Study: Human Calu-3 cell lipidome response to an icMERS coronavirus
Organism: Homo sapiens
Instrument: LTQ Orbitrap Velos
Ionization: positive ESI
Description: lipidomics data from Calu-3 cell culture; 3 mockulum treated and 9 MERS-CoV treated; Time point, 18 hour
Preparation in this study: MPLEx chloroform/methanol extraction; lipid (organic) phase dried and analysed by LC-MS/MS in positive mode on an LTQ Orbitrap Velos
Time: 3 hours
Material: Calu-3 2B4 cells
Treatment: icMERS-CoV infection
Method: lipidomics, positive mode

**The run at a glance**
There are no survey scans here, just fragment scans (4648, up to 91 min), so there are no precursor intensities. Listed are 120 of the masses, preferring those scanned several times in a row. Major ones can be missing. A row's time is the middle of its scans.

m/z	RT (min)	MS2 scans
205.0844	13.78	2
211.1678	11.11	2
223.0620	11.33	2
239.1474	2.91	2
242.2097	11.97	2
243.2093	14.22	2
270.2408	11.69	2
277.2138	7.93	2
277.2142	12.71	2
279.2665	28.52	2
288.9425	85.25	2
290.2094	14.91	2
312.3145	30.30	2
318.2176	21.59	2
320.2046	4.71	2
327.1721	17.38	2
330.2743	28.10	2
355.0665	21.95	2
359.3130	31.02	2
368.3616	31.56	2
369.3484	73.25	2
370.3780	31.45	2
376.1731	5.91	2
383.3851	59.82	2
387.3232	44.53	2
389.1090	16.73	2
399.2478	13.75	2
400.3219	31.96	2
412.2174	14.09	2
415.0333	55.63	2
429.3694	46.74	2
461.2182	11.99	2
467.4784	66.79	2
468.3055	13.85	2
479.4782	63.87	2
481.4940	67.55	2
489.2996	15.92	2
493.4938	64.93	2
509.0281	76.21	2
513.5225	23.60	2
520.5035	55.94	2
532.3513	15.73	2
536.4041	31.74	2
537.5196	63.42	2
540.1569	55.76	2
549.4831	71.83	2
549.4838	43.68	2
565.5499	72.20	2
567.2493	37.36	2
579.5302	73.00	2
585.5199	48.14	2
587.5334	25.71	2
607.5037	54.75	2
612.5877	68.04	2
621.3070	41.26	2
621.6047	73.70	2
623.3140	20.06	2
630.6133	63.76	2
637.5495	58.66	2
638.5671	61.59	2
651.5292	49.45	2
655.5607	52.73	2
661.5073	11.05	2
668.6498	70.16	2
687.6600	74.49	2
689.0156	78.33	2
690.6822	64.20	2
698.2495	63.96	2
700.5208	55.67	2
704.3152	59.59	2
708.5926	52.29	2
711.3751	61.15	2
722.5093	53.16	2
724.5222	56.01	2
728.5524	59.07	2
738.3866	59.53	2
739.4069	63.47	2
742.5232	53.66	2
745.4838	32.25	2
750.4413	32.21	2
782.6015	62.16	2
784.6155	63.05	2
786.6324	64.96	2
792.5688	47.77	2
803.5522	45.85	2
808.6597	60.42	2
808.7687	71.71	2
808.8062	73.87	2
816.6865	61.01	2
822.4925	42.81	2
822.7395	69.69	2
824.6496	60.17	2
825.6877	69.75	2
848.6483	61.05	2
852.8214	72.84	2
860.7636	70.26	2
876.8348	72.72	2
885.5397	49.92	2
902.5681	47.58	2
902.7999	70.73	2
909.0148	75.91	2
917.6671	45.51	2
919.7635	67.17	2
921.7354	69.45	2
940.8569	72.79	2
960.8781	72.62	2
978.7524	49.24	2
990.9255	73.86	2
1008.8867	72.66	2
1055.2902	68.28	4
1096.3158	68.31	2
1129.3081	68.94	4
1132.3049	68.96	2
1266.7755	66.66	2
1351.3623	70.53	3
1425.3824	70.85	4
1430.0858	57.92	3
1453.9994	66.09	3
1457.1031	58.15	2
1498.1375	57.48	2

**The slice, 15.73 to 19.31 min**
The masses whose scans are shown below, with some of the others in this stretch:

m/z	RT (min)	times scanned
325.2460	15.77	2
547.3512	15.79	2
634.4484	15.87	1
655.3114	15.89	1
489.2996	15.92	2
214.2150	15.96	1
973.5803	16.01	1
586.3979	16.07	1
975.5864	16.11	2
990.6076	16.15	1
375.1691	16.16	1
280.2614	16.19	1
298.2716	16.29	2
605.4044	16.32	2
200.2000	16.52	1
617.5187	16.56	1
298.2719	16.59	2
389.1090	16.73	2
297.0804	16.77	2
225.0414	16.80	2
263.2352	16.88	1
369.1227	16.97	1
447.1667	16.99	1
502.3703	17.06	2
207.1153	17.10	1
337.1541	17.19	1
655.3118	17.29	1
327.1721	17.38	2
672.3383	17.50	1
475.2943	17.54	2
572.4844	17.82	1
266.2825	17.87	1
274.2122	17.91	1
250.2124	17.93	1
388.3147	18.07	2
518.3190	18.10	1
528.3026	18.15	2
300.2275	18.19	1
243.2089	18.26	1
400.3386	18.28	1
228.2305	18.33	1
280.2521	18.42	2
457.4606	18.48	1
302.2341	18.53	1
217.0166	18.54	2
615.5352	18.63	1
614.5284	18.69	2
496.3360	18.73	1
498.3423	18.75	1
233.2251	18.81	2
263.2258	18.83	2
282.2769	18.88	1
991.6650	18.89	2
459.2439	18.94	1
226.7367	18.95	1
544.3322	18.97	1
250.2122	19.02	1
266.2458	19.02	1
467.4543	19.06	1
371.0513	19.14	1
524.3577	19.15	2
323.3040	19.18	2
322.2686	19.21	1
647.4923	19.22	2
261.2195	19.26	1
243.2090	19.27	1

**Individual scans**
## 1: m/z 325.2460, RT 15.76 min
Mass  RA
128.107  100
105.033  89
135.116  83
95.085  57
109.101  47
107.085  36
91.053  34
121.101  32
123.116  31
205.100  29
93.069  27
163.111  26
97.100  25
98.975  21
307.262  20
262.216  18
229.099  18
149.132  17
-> Ion formula probably C18H33N2O3+. This scan alone may not settle the call. Confidence 0.64.
Assigned peaks:
  91.053: C7H7+
  93.069: C7H9+
  95.085: C7H11+
  97.100: C7H13+
  105.033: C7H5O+
  107.085: C8H11+
  109.101: C8H13+
  121.101: C9H13+
  123.116: C9H15+
  128.107: C7H14NO+
  135.116: C10H15+
  149.132: C11H17+
  163.111: C11H15O+
  262.216: C17H28NO+

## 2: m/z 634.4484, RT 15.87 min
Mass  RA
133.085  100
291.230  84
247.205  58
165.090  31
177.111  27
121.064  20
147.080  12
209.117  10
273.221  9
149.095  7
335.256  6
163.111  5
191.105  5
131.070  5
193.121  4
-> [M+NH4]+ of C33H60O10; best candidate, uncertain: Nonoxynol-9, CCCCCCCCCc1ccc(OCCOCCOCCOCCOCCOCCOCCOCCOCCO)cc1. Confidence 0.52.
Assigned peaks:
  121.064: C8H9O+
  131.070: C6H11O3+
  133.085: C6H13O3+
  147.080: C10H11O+
  149.095: C10H13O+
  163.111: C11H15O+
  165.090: C10H13O2+
  177.111: C8H17O4+
  191.105: C12H15O2+
  193.121: C12H17O2+
  209.117: C12H17O3+
  247.205: C17H27O+
  273.221: C19H29O+
  291.230: C19H31O2+
  335.256: C21H35O3+
Structure candidates for C33H60O10 [M+NH4]+, most likely first:
  0.52 Nonoxynol-9, CCCCCCCCCc1ccc(OCCOCCOCCOCCOCCOCCOCCOCCOCCO)cc1
  0.07 CCC(C)CCC(CC)c1ccc(OCCOCCOCCOCCOCCOCCOCCOCCOCCO)cc1
  0.06 CCC(C)CC(C)(CC)c1ccc(OCCOCCOCCOCCOCCOCCOCCOCCOCCO)cc1
  0.05 CCCCCCC(C)(C)c1ccc(OCCOCCOCCOCCOCCOCCOCCOCCOCCO)cc1
  0.30 something else

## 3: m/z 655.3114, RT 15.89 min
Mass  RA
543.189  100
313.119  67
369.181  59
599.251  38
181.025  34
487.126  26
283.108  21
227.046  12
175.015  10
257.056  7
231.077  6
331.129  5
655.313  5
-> Formula candidates: C33H53O9P2+, score 0.30; C40H44N2NaO5+, score 0.23. Losses from the precursor: C4H8 to 599.251.

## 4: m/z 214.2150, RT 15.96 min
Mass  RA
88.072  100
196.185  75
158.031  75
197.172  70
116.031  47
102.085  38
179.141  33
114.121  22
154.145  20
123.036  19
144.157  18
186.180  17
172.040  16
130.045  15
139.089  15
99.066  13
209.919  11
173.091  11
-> Ion formula probably C13H28NO+. Some main peaks are unassigned, so the spectrum may be mixed.

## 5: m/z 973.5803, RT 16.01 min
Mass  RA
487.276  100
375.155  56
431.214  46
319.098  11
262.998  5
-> Ion formula probably C58H87O8P2+. This scan alone may not settle the call.

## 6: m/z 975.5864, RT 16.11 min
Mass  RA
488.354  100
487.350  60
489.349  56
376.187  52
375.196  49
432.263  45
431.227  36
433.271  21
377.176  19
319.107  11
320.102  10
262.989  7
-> Ion formula probably C58H87O8P2+. The selected precursor is its M+2 isotope peak. Confidence 0.75.

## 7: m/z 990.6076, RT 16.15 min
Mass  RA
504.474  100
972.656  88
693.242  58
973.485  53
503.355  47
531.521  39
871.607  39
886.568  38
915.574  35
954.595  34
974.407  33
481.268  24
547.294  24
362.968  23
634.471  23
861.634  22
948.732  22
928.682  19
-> Ion formula probably C58H90NO8P2+. This ion alone may not settle the call.

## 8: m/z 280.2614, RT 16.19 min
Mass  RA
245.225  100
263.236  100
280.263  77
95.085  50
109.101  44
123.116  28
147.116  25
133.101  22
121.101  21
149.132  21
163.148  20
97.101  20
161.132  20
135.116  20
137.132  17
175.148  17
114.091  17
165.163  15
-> C18H34NO+; most likely C18H33NO as [M+H]+. No structure assigned. Confidence 0.87.
Assigned peaks:
  95.085: C7H11+
  97.101: C7H13+
  109.101: C8H13+
  114.091: C6H12NO+
  121.101: C9H13+
  123.116: C9H15+
  133.101: C10H13+
  135.116: C10H15+
  137.132: C10H17+
  147.116: C11H15+
  149.132: C11H17+
  163.148: C12H19+
  165.163: C12H21+
  245.225: C18H29+
  263.236: C18H31O+
  280.263: C18H34NO+ (precursor)

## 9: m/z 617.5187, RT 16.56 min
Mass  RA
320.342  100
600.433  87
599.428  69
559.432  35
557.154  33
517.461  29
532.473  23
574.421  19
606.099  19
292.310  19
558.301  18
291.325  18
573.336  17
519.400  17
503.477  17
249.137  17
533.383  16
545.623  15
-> Composition C36H70N2NaO4+; not identified further. This ion alone may not settle the call. Some main peaks are unassigned, so the spectrum may be mixed.

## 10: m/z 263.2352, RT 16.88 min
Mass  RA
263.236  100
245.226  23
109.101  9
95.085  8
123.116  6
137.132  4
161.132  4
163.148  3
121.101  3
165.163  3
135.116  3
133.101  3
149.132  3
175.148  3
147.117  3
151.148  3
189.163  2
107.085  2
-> Likely the lipid FA 18:2 (C18H32O2, [M+H-H2O]+). Confidence 0.72.
Assigned peaks:
  95.085: C7H11+
  107.085: C8H11+
  109.101: C8H13+
  121.101: C9H13+
  123.116: C9H15+
  133.101: C10H13+
  135.116: C10H15+
  137.132: C10H17+
  147.117: C11H15+
  149.132: C11H17+
  151.148: C11H19+
  161.132: C12H17+
  163.148: C12H19+
  165.163: C12H21+
  175.148: C13H19+
  189.163: C14H21+
  245.226: C18H29+
  263.236: C18H31O+ (precursor)

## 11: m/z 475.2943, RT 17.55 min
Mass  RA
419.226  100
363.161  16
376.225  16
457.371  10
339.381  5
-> Composition C28H44O4P+; not identified further. This scan alone may not settle the call. Some main peaks are unassigned, so the spectrum may be mixed.

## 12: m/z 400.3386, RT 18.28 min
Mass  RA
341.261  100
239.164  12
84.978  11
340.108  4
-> Ion formula probably C23H46NO4+. Some main peaks are unassigned, so the spectrum may be mixed.

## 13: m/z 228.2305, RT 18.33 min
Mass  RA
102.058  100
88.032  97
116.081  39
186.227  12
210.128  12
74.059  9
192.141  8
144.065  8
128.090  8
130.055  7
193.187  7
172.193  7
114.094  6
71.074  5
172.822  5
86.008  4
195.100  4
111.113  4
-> Ion formula probably C14H30NO+. This scan alone may not settle the call. Some main peaks are unassigned, so the spectrum may be mixed.

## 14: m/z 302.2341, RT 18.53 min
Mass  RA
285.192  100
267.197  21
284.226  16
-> Losses from the precursor: H2O to 284.226, H2O + NH3 to 267.197.

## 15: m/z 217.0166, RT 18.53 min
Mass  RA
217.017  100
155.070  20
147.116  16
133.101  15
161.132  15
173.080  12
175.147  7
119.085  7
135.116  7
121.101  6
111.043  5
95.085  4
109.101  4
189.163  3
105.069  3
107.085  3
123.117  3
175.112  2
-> By mass alone: 111.043 C6H7O2+.

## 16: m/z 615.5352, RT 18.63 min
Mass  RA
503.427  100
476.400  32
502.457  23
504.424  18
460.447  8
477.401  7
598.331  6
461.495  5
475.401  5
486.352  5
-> Reads as inorganic or metal-containing ion. This scan alone may not settle the call. Confidence 0.76.

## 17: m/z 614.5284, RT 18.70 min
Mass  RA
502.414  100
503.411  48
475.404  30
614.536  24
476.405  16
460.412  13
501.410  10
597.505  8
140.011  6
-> Reads as inorganic or metal-containing ion. This scan alone may not settle the call. Confidence 0.66.

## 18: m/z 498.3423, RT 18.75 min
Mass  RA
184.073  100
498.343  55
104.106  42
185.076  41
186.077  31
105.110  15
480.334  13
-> Composition C24H51NO7P+; not identified further. The selected precursor is its M+2 isotope peak. Confidence 0.92.

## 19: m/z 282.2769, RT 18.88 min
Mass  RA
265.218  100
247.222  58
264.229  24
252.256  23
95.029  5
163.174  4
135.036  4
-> Ion formula probably C18H36NO+. Some main peaks are unassigned, so the spectrum may be mixed.

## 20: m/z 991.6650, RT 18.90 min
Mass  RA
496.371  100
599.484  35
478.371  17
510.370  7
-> Composition C48H101N2O14P2+; not identified further. This scan alone may not settle the call. Confidence 0.95.
Assigned peaks:
  599.484: C35H67O7+

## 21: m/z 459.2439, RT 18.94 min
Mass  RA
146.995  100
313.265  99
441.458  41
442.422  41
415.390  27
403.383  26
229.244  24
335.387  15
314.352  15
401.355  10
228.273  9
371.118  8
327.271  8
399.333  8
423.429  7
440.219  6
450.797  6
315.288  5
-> Ion formula probably C21H41NaO7P+. This scan alone may not settle the call.

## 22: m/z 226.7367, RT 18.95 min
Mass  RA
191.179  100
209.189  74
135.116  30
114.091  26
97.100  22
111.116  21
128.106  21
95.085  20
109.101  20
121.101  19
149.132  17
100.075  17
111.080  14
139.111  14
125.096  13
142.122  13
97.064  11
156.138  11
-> Unassigned.

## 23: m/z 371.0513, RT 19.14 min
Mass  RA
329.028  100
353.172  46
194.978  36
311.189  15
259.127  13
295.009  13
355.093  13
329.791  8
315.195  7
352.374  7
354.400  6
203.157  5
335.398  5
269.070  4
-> Reads as metal adduct ion. This scan alone may not settle the call. Confidence 0.76.

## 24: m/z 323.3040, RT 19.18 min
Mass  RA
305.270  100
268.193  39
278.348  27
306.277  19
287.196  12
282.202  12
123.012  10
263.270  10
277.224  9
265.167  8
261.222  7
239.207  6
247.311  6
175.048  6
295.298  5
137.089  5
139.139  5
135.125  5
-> Ion formula probably C20H39N2O+. This scan alone may not settle the call.

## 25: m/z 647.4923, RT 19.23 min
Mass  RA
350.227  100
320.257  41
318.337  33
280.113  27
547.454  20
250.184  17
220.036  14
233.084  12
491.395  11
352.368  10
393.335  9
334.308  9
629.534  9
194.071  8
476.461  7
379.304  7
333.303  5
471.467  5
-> Ion formula probably C36H68N2NaO6+. This scan alone may not settle the call.

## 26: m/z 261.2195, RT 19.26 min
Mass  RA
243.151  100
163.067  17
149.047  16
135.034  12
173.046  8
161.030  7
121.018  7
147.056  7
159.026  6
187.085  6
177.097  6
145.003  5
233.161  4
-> Ion formula probably C18H29O+. This scan alone may not settle the call. Some main peaks are unassigned, so the spectrum may be mixed.

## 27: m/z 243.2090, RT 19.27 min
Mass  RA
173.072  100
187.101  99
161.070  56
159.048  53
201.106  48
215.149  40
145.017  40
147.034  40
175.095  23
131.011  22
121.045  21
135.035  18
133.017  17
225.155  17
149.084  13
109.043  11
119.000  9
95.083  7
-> Composition C18H27+; not identified further. This scan alone may not settle the call. Some main peaks are unassigned, so the spectrum may be mixed.

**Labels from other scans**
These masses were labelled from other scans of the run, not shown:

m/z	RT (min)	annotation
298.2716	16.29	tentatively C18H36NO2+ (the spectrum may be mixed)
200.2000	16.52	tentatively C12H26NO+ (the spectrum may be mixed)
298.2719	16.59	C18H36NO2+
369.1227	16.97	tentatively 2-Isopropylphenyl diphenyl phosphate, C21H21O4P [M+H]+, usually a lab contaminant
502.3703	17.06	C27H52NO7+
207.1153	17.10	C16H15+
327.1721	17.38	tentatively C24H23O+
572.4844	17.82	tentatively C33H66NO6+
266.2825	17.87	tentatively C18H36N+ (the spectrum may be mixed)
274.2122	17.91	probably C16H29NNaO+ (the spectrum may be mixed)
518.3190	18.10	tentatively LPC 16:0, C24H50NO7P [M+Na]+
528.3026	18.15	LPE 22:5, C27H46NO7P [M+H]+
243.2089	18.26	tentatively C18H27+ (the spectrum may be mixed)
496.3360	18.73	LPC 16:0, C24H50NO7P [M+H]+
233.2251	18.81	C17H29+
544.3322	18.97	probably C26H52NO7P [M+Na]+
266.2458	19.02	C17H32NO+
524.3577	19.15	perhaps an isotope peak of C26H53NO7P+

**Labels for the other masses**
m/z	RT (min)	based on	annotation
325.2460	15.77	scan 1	tentatively C18H33N2O3+
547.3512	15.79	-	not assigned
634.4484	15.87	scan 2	tentatively Nonoxynol-9, C33H60O10 [M+NH4]+, usually a lab contaminant
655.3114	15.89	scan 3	not assigned
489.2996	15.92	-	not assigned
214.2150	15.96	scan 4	tentatively C13H28NO+ (the spectrum may be mixed)
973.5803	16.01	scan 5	tentatively C58H87O8P2+
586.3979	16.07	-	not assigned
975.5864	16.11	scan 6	perhaps an isotope peak of C58H87O8P2+
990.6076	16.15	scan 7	tentatively C58H90NO8P2+
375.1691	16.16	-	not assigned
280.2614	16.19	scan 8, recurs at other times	probably C18H33NO [M+H]+ (perhaps background, or a peak's tail)
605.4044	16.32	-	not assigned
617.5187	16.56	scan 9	probably C36H70N2NaO4+ (the spectrum may be mixed)
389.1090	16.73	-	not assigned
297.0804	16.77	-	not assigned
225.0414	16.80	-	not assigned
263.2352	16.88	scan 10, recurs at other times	likely FA 18:2, C18H32O2 [M+H-H2O]+ (perhaps background, or a peak's tail)
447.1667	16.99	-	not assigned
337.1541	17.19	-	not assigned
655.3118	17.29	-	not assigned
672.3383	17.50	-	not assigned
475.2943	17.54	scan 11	probably C28H44O4P+ (the spectrum may be mixed)
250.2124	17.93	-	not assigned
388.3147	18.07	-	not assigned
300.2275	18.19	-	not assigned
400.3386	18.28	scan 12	tentatively C23H46NO4+ (the spectrum may be mixed)
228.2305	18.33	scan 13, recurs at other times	tentatively C14H30NO+ (the spectrum may be mixed) (perhaps background, or a peak's tail)
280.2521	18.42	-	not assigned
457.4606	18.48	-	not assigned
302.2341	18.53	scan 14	not assigned
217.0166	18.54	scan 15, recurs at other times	not assigned (perhaps background, or a peak's tail)
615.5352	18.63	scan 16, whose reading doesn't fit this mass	not assigned
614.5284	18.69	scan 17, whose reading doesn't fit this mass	not assigned
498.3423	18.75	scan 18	perhaps an isotope peak of C24H51NO7P+
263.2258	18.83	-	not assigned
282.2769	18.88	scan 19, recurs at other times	tentatively C18H36NO+ (the spectrum may be mixed) (perhaps background, or a peak's tail)
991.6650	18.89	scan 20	probably C48H101N2O14P2+
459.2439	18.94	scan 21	tentatively C21H41NaO7P+
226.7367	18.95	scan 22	not assigned
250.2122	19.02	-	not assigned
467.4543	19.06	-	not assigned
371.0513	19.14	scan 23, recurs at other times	probably a metal adduct ion (perhaps background, or a peak's tail)
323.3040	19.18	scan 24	tentatively C20H39N2O+
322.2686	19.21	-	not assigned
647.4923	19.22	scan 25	tentatively C36H68N2NaO6+
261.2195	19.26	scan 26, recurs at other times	tentatively C18H29O+ (the spectrum may be mixed) (perhaps background, or a peak's tail)
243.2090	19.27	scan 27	probably C18H27+ (the spectrum may be mixed)